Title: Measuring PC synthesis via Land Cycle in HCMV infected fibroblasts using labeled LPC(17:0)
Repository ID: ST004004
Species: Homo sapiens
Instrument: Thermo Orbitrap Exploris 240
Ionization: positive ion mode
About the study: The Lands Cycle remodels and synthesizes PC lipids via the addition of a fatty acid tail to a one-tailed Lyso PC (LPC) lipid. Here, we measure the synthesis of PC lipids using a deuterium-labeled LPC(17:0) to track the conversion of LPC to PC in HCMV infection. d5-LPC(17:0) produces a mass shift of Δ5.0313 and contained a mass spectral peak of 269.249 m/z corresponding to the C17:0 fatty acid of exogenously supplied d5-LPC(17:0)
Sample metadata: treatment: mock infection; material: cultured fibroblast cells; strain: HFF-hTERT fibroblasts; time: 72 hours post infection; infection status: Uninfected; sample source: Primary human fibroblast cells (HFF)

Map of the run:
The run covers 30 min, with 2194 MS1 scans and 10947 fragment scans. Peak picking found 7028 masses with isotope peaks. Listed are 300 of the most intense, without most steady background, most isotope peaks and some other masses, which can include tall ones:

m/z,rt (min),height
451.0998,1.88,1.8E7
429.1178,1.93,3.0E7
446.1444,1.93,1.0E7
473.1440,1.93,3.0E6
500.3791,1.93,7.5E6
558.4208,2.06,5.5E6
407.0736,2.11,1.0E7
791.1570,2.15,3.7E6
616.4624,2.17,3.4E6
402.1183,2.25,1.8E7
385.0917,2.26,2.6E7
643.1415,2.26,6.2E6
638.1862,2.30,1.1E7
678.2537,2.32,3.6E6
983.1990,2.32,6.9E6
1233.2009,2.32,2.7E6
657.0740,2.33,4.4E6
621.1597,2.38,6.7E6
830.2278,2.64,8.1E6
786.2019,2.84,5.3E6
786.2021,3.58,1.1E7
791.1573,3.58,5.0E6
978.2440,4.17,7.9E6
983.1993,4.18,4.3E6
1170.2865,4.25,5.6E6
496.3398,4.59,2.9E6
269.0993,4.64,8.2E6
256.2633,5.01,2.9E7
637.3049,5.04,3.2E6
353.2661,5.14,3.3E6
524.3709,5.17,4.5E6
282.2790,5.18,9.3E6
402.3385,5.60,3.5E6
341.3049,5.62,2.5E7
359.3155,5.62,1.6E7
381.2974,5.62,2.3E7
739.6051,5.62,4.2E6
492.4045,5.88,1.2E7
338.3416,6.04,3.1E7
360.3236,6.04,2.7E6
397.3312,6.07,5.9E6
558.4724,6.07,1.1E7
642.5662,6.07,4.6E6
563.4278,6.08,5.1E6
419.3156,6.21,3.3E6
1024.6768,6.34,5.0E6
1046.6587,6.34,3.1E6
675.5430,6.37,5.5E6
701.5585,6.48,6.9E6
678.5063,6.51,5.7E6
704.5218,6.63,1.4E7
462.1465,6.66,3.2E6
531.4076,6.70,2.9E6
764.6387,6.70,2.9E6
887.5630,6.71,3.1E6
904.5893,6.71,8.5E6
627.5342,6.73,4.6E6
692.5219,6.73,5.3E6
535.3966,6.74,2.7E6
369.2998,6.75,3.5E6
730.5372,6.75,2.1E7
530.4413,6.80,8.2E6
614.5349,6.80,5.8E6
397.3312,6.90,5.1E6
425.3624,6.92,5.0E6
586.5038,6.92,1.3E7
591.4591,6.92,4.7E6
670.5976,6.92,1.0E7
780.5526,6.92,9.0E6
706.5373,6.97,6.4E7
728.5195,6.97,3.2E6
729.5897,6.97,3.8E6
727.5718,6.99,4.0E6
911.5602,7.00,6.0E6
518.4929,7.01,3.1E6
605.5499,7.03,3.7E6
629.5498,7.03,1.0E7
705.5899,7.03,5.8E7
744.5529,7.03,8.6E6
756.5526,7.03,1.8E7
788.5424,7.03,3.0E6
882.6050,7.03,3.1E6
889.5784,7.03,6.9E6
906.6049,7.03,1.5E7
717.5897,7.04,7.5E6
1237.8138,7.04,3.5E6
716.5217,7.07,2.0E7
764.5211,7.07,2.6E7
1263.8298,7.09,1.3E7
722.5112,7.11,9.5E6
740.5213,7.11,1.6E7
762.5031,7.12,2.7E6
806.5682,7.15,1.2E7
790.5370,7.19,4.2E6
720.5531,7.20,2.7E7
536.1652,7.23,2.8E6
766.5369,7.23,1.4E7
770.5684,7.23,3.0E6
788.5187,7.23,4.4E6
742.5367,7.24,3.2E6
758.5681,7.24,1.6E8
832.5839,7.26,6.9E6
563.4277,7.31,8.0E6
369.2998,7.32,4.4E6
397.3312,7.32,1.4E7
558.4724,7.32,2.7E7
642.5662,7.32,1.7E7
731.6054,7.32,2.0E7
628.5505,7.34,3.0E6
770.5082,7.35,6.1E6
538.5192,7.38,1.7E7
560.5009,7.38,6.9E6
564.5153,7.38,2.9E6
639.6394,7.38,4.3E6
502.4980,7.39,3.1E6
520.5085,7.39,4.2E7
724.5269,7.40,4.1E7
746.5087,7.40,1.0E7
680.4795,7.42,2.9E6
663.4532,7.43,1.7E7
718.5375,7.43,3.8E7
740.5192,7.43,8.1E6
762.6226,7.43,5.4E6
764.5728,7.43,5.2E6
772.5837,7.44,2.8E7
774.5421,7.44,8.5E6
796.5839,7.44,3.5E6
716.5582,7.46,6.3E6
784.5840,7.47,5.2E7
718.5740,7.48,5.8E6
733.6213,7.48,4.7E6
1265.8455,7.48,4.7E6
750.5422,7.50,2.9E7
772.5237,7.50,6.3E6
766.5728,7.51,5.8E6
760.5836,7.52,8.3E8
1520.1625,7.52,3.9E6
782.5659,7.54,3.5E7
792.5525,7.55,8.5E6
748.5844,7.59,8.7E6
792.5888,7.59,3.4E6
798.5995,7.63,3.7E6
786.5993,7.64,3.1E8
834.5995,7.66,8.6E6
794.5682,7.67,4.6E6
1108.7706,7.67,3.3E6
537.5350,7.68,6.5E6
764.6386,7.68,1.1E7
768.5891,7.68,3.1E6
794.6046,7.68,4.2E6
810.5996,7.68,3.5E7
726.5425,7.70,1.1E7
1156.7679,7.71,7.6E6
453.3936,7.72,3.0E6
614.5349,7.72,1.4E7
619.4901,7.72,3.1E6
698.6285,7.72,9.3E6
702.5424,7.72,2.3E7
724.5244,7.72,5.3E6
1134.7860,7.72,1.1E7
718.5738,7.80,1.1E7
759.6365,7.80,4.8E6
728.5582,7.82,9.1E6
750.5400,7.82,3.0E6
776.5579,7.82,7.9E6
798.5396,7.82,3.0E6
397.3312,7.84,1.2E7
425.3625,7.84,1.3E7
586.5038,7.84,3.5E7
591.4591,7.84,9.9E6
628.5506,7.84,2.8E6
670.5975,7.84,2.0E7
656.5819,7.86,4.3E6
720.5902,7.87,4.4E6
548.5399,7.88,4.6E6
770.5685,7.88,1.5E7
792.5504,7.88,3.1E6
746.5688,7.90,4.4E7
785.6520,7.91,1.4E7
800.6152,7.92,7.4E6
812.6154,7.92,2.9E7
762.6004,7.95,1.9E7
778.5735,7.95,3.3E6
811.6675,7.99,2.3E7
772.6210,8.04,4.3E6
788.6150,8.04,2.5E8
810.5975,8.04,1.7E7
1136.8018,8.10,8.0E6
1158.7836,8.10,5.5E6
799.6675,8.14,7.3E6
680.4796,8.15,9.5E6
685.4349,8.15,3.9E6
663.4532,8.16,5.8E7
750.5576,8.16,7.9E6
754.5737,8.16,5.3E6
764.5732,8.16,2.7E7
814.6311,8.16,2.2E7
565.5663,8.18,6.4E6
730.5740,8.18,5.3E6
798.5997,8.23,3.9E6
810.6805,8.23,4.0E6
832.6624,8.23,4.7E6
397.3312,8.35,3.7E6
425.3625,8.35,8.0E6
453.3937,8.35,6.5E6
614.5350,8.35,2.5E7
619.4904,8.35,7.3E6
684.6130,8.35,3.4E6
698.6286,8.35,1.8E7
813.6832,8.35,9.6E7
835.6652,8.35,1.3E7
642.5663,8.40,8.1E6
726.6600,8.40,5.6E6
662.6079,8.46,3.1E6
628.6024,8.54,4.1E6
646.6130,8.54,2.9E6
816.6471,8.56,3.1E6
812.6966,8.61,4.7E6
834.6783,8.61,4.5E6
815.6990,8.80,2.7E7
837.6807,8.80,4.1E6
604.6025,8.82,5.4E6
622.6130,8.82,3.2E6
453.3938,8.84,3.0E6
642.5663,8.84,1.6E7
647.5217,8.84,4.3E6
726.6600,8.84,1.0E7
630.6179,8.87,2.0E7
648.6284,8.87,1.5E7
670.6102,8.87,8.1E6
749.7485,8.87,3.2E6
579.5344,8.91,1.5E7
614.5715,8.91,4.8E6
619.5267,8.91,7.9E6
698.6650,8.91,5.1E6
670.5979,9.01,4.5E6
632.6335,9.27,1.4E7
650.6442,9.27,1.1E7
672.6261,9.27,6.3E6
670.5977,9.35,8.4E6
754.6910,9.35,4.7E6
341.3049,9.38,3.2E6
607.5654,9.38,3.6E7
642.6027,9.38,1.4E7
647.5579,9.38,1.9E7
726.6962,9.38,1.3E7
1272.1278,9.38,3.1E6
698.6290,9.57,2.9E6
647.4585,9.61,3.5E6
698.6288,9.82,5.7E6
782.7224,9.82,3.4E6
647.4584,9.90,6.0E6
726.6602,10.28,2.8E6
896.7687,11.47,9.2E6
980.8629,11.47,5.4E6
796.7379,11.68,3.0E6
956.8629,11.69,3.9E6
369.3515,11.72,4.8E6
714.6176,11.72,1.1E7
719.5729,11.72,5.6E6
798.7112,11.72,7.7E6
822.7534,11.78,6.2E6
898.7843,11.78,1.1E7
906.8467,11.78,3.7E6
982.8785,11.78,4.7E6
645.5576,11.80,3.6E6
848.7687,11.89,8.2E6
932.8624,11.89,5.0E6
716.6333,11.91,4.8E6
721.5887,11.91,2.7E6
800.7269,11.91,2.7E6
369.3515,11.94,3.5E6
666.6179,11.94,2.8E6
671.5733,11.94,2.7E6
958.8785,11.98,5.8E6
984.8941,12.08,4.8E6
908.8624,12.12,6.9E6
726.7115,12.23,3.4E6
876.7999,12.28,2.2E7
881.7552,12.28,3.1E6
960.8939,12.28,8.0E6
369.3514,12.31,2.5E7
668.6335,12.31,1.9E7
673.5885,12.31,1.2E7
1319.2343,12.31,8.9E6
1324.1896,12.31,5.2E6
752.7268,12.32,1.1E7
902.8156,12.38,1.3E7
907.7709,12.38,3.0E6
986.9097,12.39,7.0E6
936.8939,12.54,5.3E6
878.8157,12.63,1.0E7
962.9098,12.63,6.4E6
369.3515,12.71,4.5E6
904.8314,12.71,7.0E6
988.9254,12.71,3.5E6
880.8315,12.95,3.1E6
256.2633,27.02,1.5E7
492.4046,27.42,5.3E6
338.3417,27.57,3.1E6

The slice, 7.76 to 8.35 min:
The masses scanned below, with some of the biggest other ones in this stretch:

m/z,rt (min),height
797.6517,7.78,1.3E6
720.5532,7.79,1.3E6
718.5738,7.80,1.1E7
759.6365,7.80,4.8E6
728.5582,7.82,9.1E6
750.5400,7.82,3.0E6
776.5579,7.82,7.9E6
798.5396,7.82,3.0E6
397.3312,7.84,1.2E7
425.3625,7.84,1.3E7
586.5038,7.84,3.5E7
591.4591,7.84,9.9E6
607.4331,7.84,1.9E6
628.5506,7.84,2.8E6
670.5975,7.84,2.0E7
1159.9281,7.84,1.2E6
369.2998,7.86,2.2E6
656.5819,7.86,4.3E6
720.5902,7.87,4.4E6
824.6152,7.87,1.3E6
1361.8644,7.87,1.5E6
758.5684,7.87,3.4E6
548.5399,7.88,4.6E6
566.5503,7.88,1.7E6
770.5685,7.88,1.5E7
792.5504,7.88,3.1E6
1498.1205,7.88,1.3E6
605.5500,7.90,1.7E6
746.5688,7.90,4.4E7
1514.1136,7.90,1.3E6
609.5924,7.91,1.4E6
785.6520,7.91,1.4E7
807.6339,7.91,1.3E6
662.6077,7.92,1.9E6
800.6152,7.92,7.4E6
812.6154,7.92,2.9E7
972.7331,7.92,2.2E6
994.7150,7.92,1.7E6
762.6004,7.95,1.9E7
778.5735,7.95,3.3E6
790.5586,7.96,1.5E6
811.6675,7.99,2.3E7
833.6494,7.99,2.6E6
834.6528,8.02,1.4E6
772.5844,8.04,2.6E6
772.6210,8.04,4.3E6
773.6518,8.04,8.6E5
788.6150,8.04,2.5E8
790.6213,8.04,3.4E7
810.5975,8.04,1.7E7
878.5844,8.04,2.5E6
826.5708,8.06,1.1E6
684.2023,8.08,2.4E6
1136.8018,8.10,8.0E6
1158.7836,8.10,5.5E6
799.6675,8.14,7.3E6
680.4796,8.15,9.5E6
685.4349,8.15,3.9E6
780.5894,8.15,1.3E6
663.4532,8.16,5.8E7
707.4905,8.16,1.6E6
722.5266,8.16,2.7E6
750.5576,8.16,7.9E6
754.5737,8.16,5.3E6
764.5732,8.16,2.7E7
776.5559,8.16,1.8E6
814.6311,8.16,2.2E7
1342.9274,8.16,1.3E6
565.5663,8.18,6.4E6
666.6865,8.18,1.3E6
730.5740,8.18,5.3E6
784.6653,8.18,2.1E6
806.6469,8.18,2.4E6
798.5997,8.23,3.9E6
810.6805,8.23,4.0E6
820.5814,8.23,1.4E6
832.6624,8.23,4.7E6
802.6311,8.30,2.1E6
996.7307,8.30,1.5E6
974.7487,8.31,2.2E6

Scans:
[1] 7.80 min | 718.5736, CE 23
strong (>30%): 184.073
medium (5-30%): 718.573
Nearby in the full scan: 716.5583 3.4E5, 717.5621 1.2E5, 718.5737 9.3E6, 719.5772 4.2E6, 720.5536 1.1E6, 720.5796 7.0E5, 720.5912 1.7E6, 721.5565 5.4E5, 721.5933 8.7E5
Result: [M+H]+ of PC O-32:1, C40H80NO7P. Confidence 0.97.
Peak assignments: 184.073 C5H15NO4P+; 718.573 C40H81NO7P+ (precursor)

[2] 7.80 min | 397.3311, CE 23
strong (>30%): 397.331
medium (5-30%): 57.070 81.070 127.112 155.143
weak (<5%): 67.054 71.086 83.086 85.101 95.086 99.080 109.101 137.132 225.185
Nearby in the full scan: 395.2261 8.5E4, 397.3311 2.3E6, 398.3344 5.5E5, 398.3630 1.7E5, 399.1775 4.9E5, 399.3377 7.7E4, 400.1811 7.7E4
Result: Composition C24H45O4+; not identified further. May be an in-source fragment. Confidence 0.99.
Peak assignments: 57.070 C4H9+; 67.054 C5H7+; 71.086 C5H11+; 81.070 C6H9+; 83.086 C6H11+; 85.101 C6H13+; 95.086 C7H11+; 99.080 C6H11O+; 109.101 C8H13+; 127.112 C8H15O+; 137.132 C10H17+; 155.143 C10H19O+; 225.185 C14H25O2+ (C10H20O2 lost); 397.331 C24H45O4+ (precursor)

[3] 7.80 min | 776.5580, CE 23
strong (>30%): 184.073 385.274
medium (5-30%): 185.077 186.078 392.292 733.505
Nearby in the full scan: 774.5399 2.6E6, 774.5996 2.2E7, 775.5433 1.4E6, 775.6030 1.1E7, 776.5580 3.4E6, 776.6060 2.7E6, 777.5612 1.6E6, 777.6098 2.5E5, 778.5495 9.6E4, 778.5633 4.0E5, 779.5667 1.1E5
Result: Composition C45H79NO7P+; not identified further. Confidence 0.99. Likely class: Glycerophospholipids.
Peak assignments: 184.073 C5H15NO4P+; 385.274 C25H37O3+; 392.292 C20H43NO4P+

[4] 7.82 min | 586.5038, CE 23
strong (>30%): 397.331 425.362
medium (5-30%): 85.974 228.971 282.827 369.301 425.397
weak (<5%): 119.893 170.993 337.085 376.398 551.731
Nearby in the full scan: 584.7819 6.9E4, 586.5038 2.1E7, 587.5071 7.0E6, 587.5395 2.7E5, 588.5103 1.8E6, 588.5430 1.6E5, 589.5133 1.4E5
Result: Likely formula C34H64O6 ([M+NH4]+, ion C34H68NO6+). Confidence 0.98. Likely class: Glycerolipids.
Peak assignments: 369.301 C22H41O4+; 397.331 C24H45O4+ (C10H23NO2 lost); 425.362 C26H49O4+ (C8H19NO2 lost)

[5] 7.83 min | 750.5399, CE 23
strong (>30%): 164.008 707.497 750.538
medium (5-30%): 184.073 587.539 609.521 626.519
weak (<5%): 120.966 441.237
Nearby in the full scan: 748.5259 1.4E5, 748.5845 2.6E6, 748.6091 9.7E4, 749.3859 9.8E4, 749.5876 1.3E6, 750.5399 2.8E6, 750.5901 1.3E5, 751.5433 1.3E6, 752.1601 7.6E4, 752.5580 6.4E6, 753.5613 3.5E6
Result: Composition C41H78NNaO7P+; not identified further. Another ion of the same compound would help confirm this. Confidence 0.98.
Peak assignments: 164.008 C2H8NNaO4P+; 441.237 C21H39NaO6P+; 609.521 C39H70NaO3+ (C2H8NO4P lost); 707.497 C39H73NaO7P+ (C2H5N lost); 750.538 C41H78NNaO7P+ (precursor)

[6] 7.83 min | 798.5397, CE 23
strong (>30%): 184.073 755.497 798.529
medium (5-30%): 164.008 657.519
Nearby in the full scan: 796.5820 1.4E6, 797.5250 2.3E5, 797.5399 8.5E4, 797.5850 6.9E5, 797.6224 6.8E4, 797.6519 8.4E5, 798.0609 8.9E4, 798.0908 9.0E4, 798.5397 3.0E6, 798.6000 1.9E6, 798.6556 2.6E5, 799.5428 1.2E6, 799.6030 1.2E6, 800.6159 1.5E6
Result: Tentative composition C45H78NNaO7P+. Confidence 0.85.
Peak assignments: 164.008 C2H8NNaO4P+; 755.497 C43H73NaO7P+ (C2H5N lost)

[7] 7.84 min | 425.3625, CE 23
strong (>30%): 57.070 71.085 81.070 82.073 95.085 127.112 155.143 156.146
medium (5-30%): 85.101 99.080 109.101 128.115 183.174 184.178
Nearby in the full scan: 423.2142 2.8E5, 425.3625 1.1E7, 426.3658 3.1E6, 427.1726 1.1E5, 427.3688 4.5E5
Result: Elutes with scan 4, which has this ion among its fragments, so it may be a piece formed before the scan. Going by this scan only: Composition C26H49O4+; not identified further. May be an in-source fragment. Confidence 1.00.
Peak assignments: 57.070 C4H9+; 71.085 C5H11+; 81.070 C6H9+; 85.101 C6H13+; 95.085 C7H11+; 99.080 C6H11O+; 109.101 C8H13+; 127.112 C8H15O+; 155.143 C10H19O+; 183.174 C12H23O+

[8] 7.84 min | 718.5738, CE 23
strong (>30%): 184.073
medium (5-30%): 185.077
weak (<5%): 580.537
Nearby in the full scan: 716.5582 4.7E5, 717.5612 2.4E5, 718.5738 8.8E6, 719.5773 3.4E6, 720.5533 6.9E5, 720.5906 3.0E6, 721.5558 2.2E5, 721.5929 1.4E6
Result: ether phosphatidylcholine; PC O-32:1; C40H80NO7P; [M+H]+.
Peak assignments: 184.073 C5H15NO4P+

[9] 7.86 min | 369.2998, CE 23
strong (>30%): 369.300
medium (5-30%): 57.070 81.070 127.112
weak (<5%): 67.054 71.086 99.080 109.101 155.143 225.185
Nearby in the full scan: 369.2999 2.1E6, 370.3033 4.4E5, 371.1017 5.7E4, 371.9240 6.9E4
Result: Composition C22H41O4+; not identified further. Confidence 1.00.
Peak assignments: 57.070 C4H9+; 67.054 C5H7+; 71.086 C5H11+; 81.070 C6H9+; 99.080 C6H11O+; 109.101 C8H13+; 127.112 C8H15O+; 155.143 C10H19O+; 225.185 C14H25O2+ (C8H16O2 lost); 369.300 C22H41O4+ (precursor)

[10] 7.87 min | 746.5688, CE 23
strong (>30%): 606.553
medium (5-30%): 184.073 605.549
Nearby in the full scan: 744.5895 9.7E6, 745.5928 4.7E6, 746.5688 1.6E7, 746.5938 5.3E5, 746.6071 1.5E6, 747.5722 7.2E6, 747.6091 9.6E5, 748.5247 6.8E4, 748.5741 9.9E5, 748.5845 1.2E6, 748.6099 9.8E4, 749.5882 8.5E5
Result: Composition C41H81NO8P+; not identified further.

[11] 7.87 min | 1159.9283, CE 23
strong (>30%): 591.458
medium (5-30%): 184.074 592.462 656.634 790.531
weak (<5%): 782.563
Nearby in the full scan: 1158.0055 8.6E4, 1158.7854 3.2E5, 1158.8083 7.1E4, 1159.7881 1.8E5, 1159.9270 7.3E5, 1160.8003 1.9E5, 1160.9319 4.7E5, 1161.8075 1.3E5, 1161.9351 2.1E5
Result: Comes out with scan 4, and the two masses fit one molecule, C34H64O6, as [M+NH4]+ there and [2M+Na]+ here. So this ion is probably C68H128NaO12+.

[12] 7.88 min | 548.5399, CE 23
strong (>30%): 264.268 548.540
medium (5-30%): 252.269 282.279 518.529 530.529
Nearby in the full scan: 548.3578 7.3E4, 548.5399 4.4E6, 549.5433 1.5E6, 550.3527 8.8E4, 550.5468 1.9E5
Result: Composition C36H70NO2+; not identified further. Confidence 1.00. Likely class: Sphingolipids.
Peak assignments: 252.269 C17H34N+; 264.268 C18H34N+; 282.279 C18H36NO+; 518.529 C35H68NO+ (CH2O lost); 530.529 C36H68NO+ (H2O lost); 548.540 C36H70NO2+ (precursor)

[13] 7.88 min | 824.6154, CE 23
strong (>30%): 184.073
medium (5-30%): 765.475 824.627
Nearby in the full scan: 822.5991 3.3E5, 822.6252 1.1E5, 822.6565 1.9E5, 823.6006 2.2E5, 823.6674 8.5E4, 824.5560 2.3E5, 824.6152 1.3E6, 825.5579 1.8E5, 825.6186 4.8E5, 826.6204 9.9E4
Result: Composition C47H87NO8P+; not identified further. Confidence 0.99.
Peak assignments: 184.073 C5H15NO4P+

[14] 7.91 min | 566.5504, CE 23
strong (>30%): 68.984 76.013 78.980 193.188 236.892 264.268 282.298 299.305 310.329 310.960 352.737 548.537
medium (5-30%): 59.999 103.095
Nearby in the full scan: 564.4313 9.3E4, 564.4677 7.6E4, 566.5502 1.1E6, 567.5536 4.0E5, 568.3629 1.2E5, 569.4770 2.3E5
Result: A weak lead: Cer 36:1;O2, C36H71NO3, [M+H]+. Some main peaks are unassigned, so the spectrum may be mixed.

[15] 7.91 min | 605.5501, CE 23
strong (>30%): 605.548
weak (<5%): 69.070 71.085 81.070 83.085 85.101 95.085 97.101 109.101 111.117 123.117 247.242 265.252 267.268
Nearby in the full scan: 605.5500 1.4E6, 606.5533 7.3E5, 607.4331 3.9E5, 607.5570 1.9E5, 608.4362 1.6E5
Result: Composition C39H73O4+; not identified further. Confidence 1.00. Likely class: Glycerolipids.
Peak assignments: 69.070 C5H9+; 71.085 C5H11+; 81.070 C6H9+; 83.085 C6H11+; 85.101 C6H13+; 95.085 C7H11+; 97.101 C7H13+; 109.101 C8H13+; 111.117 C8H15+; 123.117 C9H15+; 247.242 C18H31+; 265.252 C18H33O+; 267.268 C18H35O+; 605.548 C39H73O4+ (precursor)

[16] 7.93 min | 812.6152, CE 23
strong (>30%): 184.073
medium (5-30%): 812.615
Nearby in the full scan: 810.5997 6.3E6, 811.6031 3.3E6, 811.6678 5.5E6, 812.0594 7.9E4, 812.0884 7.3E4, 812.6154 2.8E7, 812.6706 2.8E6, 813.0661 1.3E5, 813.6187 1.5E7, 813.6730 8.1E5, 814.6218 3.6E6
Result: Likely formula C46H86NO8P ([M+H]+, ion C46H87NO8P+). Confidence 0.99. Likely class: Glycerophospholipids.
Peak assignments: 184.073 C5H15NO4P+; 812.615 C46H87NO8P+ (precursor)

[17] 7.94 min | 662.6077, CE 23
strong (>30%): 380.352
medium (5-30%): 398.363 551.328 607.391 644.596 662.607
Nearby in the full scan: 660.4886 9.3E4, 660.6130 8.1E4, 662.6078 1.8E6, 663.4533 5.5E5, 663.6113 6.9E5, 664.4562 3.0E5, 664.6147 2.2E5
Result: Composition C42H80NO4+; not identified further. Confidence 1.00.
Peak assignments: 380.352 C24H46NO2+; 398.363 C24H48NO3+; 644.596 C42H78NO3+ (H2O lost); 662.607 C42H80NO4+ (precursor)

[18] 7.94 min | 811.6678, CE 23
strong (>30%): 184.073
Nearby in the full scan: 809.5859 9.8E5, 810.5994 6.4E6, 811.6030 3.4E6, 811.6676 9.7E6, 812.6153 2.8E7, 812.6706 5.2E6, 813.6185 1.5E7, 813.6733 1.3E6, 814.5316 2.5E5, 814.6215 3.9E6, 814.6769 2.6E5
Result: [M+H]+ of SM 42:3;O2, C47H91N2O6P. Confidence 0.99.
Peak assignments: 184.073 C5H15NO4P+

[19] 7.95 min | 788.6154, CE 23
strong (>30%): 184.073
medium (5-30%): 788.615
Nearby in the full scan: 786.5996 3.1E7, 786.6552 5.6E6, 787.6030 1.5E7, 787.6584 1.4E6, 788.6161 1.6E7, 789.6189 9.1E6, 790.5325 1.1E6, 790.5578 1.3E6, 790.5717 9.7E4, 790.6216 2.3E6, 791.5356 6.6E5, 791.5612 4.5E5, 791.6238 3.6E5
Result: [M+H]+ of PC 36:1, C44H86NO8P. Confidence 0.95.
Peak assignments: 184.073 C5H15NO4P+; 788.615 C44H87NO8P+ (precursor)

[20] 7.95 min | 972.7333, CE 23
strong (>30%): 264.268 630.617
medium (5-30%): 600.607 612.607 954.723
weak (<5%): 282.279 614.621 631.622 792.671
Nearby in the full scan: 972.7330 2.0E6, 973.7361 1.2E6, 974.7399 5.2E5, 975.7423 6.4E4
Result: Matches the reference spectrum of Hex2Cer 18:1;O2/24:1: C54H101NO13, ion [M+H]+. Double-bond positions are not determined.
Peak assignments: 264.268 C18H34N+; 282.279 C18H36NO+; 600.607 C41H78NO+; 612.607 C42H78NO+; 630.617 C42H80NO2+; 954.723 C54H100NO12+ (H2O lost)

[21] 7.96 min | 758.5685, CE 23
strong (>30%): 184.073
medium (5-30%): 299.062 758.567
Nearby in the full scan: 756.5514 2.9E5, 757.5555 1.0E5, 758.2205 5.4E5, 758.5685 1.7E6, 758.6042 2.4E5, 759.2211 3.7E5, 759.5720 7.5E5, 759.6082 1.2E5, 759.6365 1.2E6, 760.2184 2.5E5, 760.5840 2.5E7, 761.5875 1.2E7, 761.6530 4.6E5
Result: PC 34:2, C42H80NO8P, [M+H]+; phosphatidylcholine by its class-specific fragments.
Peak assignments: 184.073 C5H15NO4P+; 758.567 C42H81NO8P+ (precursor)

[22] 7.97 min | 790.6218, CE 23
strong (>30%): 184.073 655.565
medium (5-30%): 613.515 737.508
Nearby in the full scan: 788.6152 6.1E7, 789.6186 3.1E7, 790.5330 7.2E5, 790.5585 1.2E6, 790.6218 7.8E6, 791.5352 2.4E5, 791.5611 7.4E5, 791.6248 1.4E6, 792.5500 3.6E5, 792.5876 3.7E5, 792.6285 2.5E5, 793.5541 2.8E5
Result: Probably PC 36:1, C44H86NO8P, as [M+H]+. The selected precursor is its M+2 isotope peak. Confidence 0.85.

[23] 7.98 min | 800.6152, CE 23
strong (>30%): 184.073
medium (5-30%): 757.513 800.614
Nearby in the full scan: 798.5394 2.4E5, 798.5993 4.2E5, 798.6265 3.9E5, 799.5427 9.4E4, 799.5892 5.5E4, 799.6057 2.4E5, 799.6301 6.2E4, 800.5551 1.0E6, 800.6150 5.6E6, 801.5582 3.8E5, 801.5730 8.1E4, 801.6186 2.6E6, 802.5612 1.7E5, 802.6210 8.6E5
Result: Likely formula C45H86NO8P ([M+H]+, ion C45H87NO8P+). Confidence 0.94. Likely class: Glycerophospholipids.
Peak assignments: 184.073 C5H15NO4P+; 800.614 C45H87NO8P+ (precursor)

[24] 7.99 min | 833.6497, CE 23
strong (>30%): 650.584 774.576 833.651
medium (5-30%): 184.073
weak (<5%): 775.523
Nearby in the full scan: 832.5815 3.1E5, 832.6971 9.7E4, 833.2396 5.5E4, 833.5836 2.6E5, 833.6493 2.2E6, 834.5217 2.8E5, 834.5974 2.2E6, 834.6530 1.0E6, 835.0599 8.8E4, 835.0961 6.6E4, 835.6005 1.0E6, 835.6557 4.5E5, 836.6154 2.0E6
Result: Elutes with scan 18, and the two masses fit one molecule, C47H91N2O6P, as [M+H]+ there and [M+Na]+ here. The ion is then C47H91N2NaO6P+.
Peak assignments: 774.576 C44H82NNaO6P+ (C3H9N lost); 833.651 C47H91N2NaO6P+ (precursor)

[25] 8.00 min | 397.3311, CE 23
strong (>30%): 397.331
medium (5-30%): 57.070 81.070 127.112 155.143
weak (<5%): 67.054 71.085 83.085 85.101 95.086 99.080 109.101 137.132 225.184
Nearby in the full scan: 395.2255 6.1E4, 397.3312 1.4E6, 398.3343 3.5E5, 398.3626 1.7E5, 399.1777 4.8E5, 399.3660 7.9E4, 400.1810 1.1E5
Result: Appears at about the same time as scan 4, which has this ion among its fragments, so it may be a piece broken off in the ion source. Going by this scan only: Composition C24H45O4+; not identified further. Confidence 0.99.
Peak assignments: 57.070 C4H9+; 67.054 C5H7+; 71.085 C5H11+; 81.070 C6H9+; 83.085 C6H11+; 85.101 C6H13+; 95.086 C7H11+; 99.080 C6H11O+; 109.101 C8H13+; 127.112 C8H15O+; 137.132 C10H17+; 155.143 C10H19O+; 225.184 C14H25O2+ (C10H20O2 lost); 397.331 C24H45O4+ (precursor)

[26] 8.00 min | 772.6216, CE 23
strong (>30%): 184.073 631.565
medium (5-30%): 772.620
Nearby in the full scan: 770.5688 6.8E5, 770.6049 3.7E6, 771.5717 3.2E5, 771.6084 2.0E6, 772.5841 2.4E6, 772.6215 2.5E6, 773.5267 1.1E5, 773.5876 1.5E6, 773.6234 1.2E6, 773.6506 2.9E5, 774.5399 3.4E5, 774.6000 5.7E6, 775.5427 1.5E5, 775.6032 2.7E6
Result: [M+H]+ of PC O-36:2, C44H86NO7P. Confidence 0.98.
Peak assignments: 184.073 C5H15NO4P+; 631.565 C41H75O4+; 772.620 C44H87NO7P+ (precursor)

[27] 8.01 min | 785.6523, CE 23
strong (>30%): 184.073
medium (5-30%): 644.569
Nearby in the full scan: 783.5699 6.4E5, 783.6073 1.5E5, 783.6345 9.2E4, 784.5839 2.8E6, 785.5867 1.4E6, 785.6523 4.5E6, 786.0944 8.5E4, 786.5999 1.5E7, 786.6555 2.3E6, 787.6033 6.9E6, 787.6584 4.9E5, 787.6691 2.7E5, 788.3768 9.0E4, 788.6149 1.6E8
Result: [M+H]+ of SM 40:2;O2, C45H89N2O6P. Confidence 0.96.
Peak assignments: 184.073 C5H15NO4P+

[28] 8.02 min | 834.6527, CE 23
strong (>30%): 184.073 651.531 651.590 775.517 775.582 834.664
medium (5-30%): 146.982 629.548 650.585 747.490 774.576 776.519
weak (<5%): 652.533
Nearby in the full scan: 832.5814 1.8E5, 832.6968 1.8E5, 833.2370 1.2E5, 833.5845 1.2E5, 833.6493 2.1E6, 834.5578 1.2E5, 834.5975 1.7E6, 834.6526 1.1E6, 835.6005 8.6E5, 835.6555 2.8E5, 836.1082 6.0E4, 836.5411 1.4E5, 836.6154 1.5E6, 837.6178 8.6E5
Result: Composition C47H91N2NaO6P+; not identified further. The selected precursor is its M+1 isotope peak. The spectrum may be mixed.

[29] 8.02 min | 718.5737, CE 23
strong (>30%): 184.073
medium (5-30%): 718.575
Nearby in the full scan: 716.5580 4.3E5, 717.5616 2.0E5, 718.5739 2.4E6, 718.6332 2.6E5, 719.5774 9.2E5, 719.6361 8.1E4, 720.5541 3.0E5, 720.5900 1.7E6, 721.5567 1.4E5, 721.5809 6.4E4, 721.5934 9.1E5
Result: [M+H]+ of PC O-32:1, C40H80NO7P. Confidence 0.95.
Peak assignments: 184.073 C5H15NO4P+; 718.575 C40H81NO7P+ (precursor)

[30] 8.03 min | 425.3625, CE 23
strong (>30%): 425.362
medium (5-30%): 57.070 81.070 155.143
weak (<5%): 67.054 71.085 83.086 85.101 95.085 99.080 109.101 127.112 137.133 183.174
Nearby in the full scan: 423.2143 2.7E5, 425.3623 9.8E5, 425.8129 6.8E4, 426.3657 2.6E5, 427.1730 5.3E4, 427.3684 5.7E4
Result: This mass peaks at the same time as that of scan 4, which has this ion among its fragments, so it may be a piece formed before the scan. From this scan alone: Composition C26H49O4+; not identified further. Confidence 1.00.
Peak assignments: 57.070 C4H9+; 67.054 C5H7+; 71.085 C5H11+; 81.070 C6H9+; 83.086 C6H11+; 85.101 C6H13+; 95.085 C7H11+; 99.080 C6H11O+; 109.101 C8H13+; 127.112 C8H15O+; 137.133 C10H17+; 155.143 C10H19O+; 183.174 C12H23O+; 425.362 C26H49O4+ (precursor)

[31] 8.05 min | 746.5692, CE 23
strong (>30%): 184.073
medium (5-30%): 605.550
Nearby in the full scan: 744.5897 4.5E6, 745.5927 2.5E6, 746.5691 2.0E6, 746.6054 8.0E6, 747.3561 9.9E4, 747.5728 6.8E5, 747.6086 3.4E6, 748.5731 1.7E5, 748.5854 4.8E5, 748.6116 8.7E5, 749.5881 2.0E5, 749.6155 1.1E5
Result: Composition C41H81NO8P+; not identified further. Confidence 0.99. Likely class: Glycerophospholipids.
Peak assignments: 184.073 C5H15NO4P+; 605.550 C39H73O4+ (C2H8NO4P lost)

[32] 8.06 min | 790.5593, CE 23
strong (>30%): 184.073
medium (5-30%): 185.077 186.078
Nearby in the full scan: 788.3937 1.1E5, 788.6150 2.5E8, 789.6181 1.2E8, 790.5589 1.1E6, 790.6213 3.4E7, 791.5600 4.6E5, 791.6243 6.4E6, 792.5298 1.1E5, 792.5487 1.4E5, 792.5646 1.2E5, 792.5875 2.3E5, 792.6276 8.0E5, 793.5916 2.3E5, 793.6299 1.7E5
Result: Likely formula C42H80NO10P ([M+H]+, ion C42H81NO10P+). Confidence 0.93. Likely class: Glycerophospholipids.
Peak assignments: 184.073 C5H15NO4P+

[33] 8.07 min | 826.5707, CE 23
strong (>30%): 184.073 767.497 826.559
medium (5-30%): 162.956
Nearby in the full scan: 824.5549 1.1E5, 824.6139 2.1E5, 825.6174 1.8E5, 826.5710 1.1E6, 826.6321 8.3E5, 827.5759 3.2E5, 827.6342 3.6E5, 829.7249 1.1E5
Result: Elutes with scan 19, and together they fit one molecule, C44H86NO8P, as [M+H]+ there and [M+K]+ here. Probably PC 36:1, C44H86NO8P, as [M+K]+. Another ion of the same compound would help confirm this. Confidence 0.88.
Peak assignments: 162.956 C2H5KO4P+; 767.497 C41H77KO8P+ (C3H9N lost)

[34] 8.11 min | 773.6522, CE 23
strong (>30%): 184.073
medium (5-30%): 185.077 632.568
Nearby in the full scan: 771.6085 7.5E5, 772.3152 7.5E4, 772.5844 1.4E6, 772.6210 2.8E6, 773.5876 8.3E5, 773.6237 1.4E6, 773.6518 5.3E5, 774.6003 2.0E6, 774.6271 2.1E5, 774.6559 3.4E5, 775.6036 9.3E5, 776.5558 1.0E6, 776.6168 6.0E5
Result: [M+H]+ of SM 39:1;O2, C44H89N2O6P. Confidence 0.95.
Peak assignments: 184.073 C5H15NO4P+

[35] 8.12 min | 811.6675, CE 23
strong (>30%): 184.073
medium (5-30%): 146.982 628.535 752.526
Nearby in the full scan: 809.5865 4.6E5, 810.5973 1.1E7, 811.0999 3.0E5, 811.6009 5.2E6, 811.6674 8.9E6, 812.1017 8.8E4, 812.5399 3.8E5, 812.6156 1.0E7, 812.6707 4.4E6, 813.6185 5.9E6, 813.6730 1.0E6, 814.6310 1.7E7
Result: [M+H]+ of SM 42:3;O2, C47H91N2O6P. Confidence 0.98.
Peak assignments: 184.073 C5H15NO4P+

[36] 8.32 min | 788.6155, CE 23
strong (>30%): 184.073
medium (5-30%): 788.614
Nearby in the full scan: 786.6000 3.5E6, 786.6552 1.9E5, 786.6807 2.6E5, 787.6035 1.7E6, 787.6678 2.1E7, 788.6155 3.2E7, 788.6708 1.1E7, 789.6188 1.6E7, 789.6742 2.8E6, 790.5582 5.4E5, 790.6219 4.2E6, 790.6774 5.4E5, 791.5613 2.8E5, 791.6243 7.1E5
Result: [M+H]+ of PC 36:1, C44H86NO8P. Confidence 0.95.
Peak assignments: 184.073 C5H15NO4P+; 788.614 C44H87NO8P+ (precursor)

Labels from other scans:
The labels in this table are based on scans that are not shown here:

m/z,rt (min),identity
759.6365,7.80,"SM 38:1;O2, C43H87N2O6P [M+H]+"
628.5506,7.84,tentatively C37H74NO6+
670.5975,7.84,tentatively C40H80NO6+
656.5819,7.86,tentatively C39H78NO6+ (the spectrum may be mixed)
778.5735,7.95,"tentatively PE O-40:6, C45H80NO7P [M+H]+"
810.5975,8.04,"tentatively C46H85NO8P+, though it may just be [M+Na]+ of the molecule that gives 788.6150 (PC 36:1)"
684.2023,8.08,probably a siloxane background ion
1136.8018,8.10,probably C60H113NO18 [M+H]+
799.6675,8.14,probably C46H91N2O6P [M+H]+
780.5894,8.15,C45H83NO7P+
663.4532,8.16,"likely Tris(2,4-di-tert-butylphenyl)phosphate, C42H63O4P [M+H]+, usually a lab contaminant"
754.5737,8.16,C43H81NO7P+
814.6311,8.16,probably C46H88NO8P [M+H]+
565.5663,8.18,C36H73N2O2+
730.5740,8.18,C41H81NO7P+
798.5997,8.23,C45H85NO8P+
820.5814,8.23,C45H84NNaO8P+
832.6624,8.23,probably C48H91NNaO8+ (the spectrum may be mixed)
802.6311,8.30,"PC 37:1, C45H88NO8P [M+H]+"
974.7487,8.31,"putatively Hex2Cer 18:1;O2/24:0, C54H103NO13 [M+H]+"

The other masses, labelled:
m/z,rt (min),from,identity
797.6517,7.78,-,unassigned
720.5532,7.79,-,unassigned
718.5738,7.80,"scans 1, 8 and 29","PC O-32:1, C40H80NO7P [M+H]+"
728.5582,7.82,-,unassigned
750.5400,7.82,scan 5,probably C41H78NNaO7P+
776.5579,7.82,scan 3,C45H79NO7P+
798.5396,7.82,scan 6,tentatively C45H78NNaO7P+
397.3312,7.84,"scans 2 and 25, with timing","C24H45O4+, probably an in-source fragment of the molecule that gives 586.5038 (C34H64O6)"
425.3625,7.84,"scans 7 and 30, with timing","C26H49O4+, probably an in-source fragment of the molecule that gives 586.5038 (C34H64O6)"
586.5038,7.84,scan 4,probably C34H64O6 [M+NH4]+
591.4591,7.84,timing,probably [M+Na]+ of the molecule that gives 586.5038 (C34H64O6)
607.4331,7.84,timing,probably [M+K]+ of the molecule that gives 586.5038 (C34H64O6)
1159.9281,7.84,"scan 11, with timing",probably [2M+Na]+ of the molecule that gives 586.5038 (C34H64O6)
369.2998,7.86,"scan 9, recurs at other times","C22H41O4+ (perhaps background, or a peak's tail)"
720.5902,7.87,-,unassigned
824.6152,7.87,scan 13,C47H87NO8P+
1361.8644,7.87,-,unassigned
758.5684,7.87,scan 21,"PC 34:2, C42H80NO8P [M+H]+"
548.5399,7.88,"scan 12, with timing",probably [M+H-H2O]+ of the molecule that gives 566.5503 (tentatively Cer 36:1;O2)
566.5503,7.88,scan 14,"tentatively Cer 36:1;O2, C36H71NO3 [M+H]+ (the spectrum may be mixed)"
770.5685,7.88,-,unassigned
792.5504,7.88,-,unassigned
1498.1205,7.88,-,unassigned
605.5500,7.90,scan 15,C39H73O4+
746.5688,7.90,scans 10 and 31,probably C41H81NO8P+
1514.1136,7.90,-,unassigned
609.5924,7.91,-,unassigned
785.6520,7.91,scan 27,"SM 40:2;O2, C45H89N2O6P [M+H]+"
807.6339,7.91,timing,probably [M+Na]+ of the molecule that gives 785.6520 (SM 40:2;O2)
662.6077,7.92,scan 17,C42H80NO4+
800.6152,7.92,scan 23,probably C45H86NO8P [M+H]+
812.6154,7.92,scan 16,probably C46H86NO8P [M+H]+
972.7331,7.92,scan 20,"putatively Hex2Cer 18:1;O2/24:1, C54H101NO13 [M+H]+"
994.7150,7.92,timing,probably [M+Na]+ of the molecule that gives 972.7331 (putatively Hex2Cer 18:1;O2/24:1)
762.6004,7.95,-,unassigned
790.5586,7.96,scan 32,probably C42H80NO10P [M+H]+
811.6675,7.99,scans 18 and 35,"SM 42:3;O2, C47H91N2O6P [M+H]+"
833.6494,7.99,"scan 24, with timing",probably [M+Na]+ of the molecule that gives 811.6675 (SM 42:3;O2)
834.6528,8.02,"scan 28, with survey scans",probably an isotope peak of 833.6494
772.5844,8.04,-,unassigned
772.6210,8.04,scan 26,"PC O-36:2, C44H86NO7P [M+H]+"
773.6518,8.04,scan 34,"SM 39:1;O2, C44H89N2O6P [M+H]+"
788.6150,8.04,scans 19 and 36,"PC 36:1, C44H86NO8P [M+H]+"
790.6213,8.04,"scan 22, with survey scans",probably an isotope peak of 788.6150
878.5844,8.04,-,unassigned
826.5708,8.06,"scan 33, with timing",probably [M+K]+ of the molecule that gives 788.6150 (PC 36:1)
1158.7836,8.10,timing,probably [M+Na]+ of the molecule that gives 1136.8018 (C60H113NO18)
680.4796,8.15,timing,"probably [M+NH4]+ of the molecule that gives 663.4532 (likely Tris(2,4-di-tert-butylphenyl)phosphate), usually a lab contaminant"
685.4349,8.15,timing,"probably [M+Na]+ of the molecule that gives 663.4532 (likely Tris(2,4-di-tert-butylphenyl)phosphate), usually a lab contaminant"
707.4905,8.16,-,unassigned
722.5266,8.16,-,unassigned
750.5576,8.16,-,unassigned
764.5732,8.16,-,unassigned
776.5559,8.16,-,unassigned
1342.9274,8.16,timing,"probably [2M+NH4]+ of the molecule that gives 663.4532 (likely Tris(2,4-di-tert-butylphenyl)phosphate), usually a lab contaminant"
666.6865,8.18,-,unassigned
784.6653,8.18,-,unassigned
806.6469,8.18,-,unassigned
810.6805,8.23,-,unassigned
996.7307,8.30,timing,probably [M+Na]+ of the molecule that gives 974.7487 (putatively Hex2Cer 18:1;O2/24:0)

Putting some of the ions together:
- At 7.84 min, 6 masses probably come from one molecule, C34H64O6: 586.5038 [M+NH4]+, 591.4591 [M+Na]+, 607.4331 [M+K]+, 1159.9281 [2M+Na]+, 397.3312 fragment and 425.3625 fragment.
- At 7.88 min, 2 masses probably come from one molecule, tentatively Cer 36:1;O2 (C36H71NO3): 566.5503 [M+H]+ and 548.5399 [M+H-H2O]+.
- At 7.91 min, 2 masses probably come from one molecule, SM 40:2;O2 (C45H89N2O6P): 785.6520 [M+H]+ and 807.6339 [M+Na]+.
- At 7.92 min, 2 masses probably come from one molecule, putatively Hex2Cer 18:1;O2/24:1 (C54H101NO13): 972.7331 [M+H]+ and 994.7150 [M+Na]+.
- At 7.99 min, 2 masses probably come from one molecule, SM 42:3;O2 (C47H91N2O6P): 811.6675 [M+H]+ and 833.6494 [M+Na]+.
- At 8.04 min, 2 masses probably come from one molecule, PC 36:1 (C44H86NO8P): 788.6150 [M+H]+ and 826.5708 [M+K]+.
- At 8.10 min, 2 masses probably come from one molecule, C60H113NO18: 1136.8018 [M+H]+ and 1158.7836 [M+Na]+.
- At 8.16 min, 4 masses probably come from one molecule, likely Tris(2,4-di-tert-butylphenyl)phosphate (C42H63O4P), usually a lab contaminant: 663.4532 [M+H]+, 685.4349 [M+Na]+, 680.4796 [M+NH4]+ and 1342.9274 [2M+NH4]+.
- At 8.31 min, 2 masses probably come from one molecule, putatively Hex2Cer 18:1;O2/24:0 (C54H103NO13): 974.7487 [M+H]+ and 996.7307 [M+Na]+.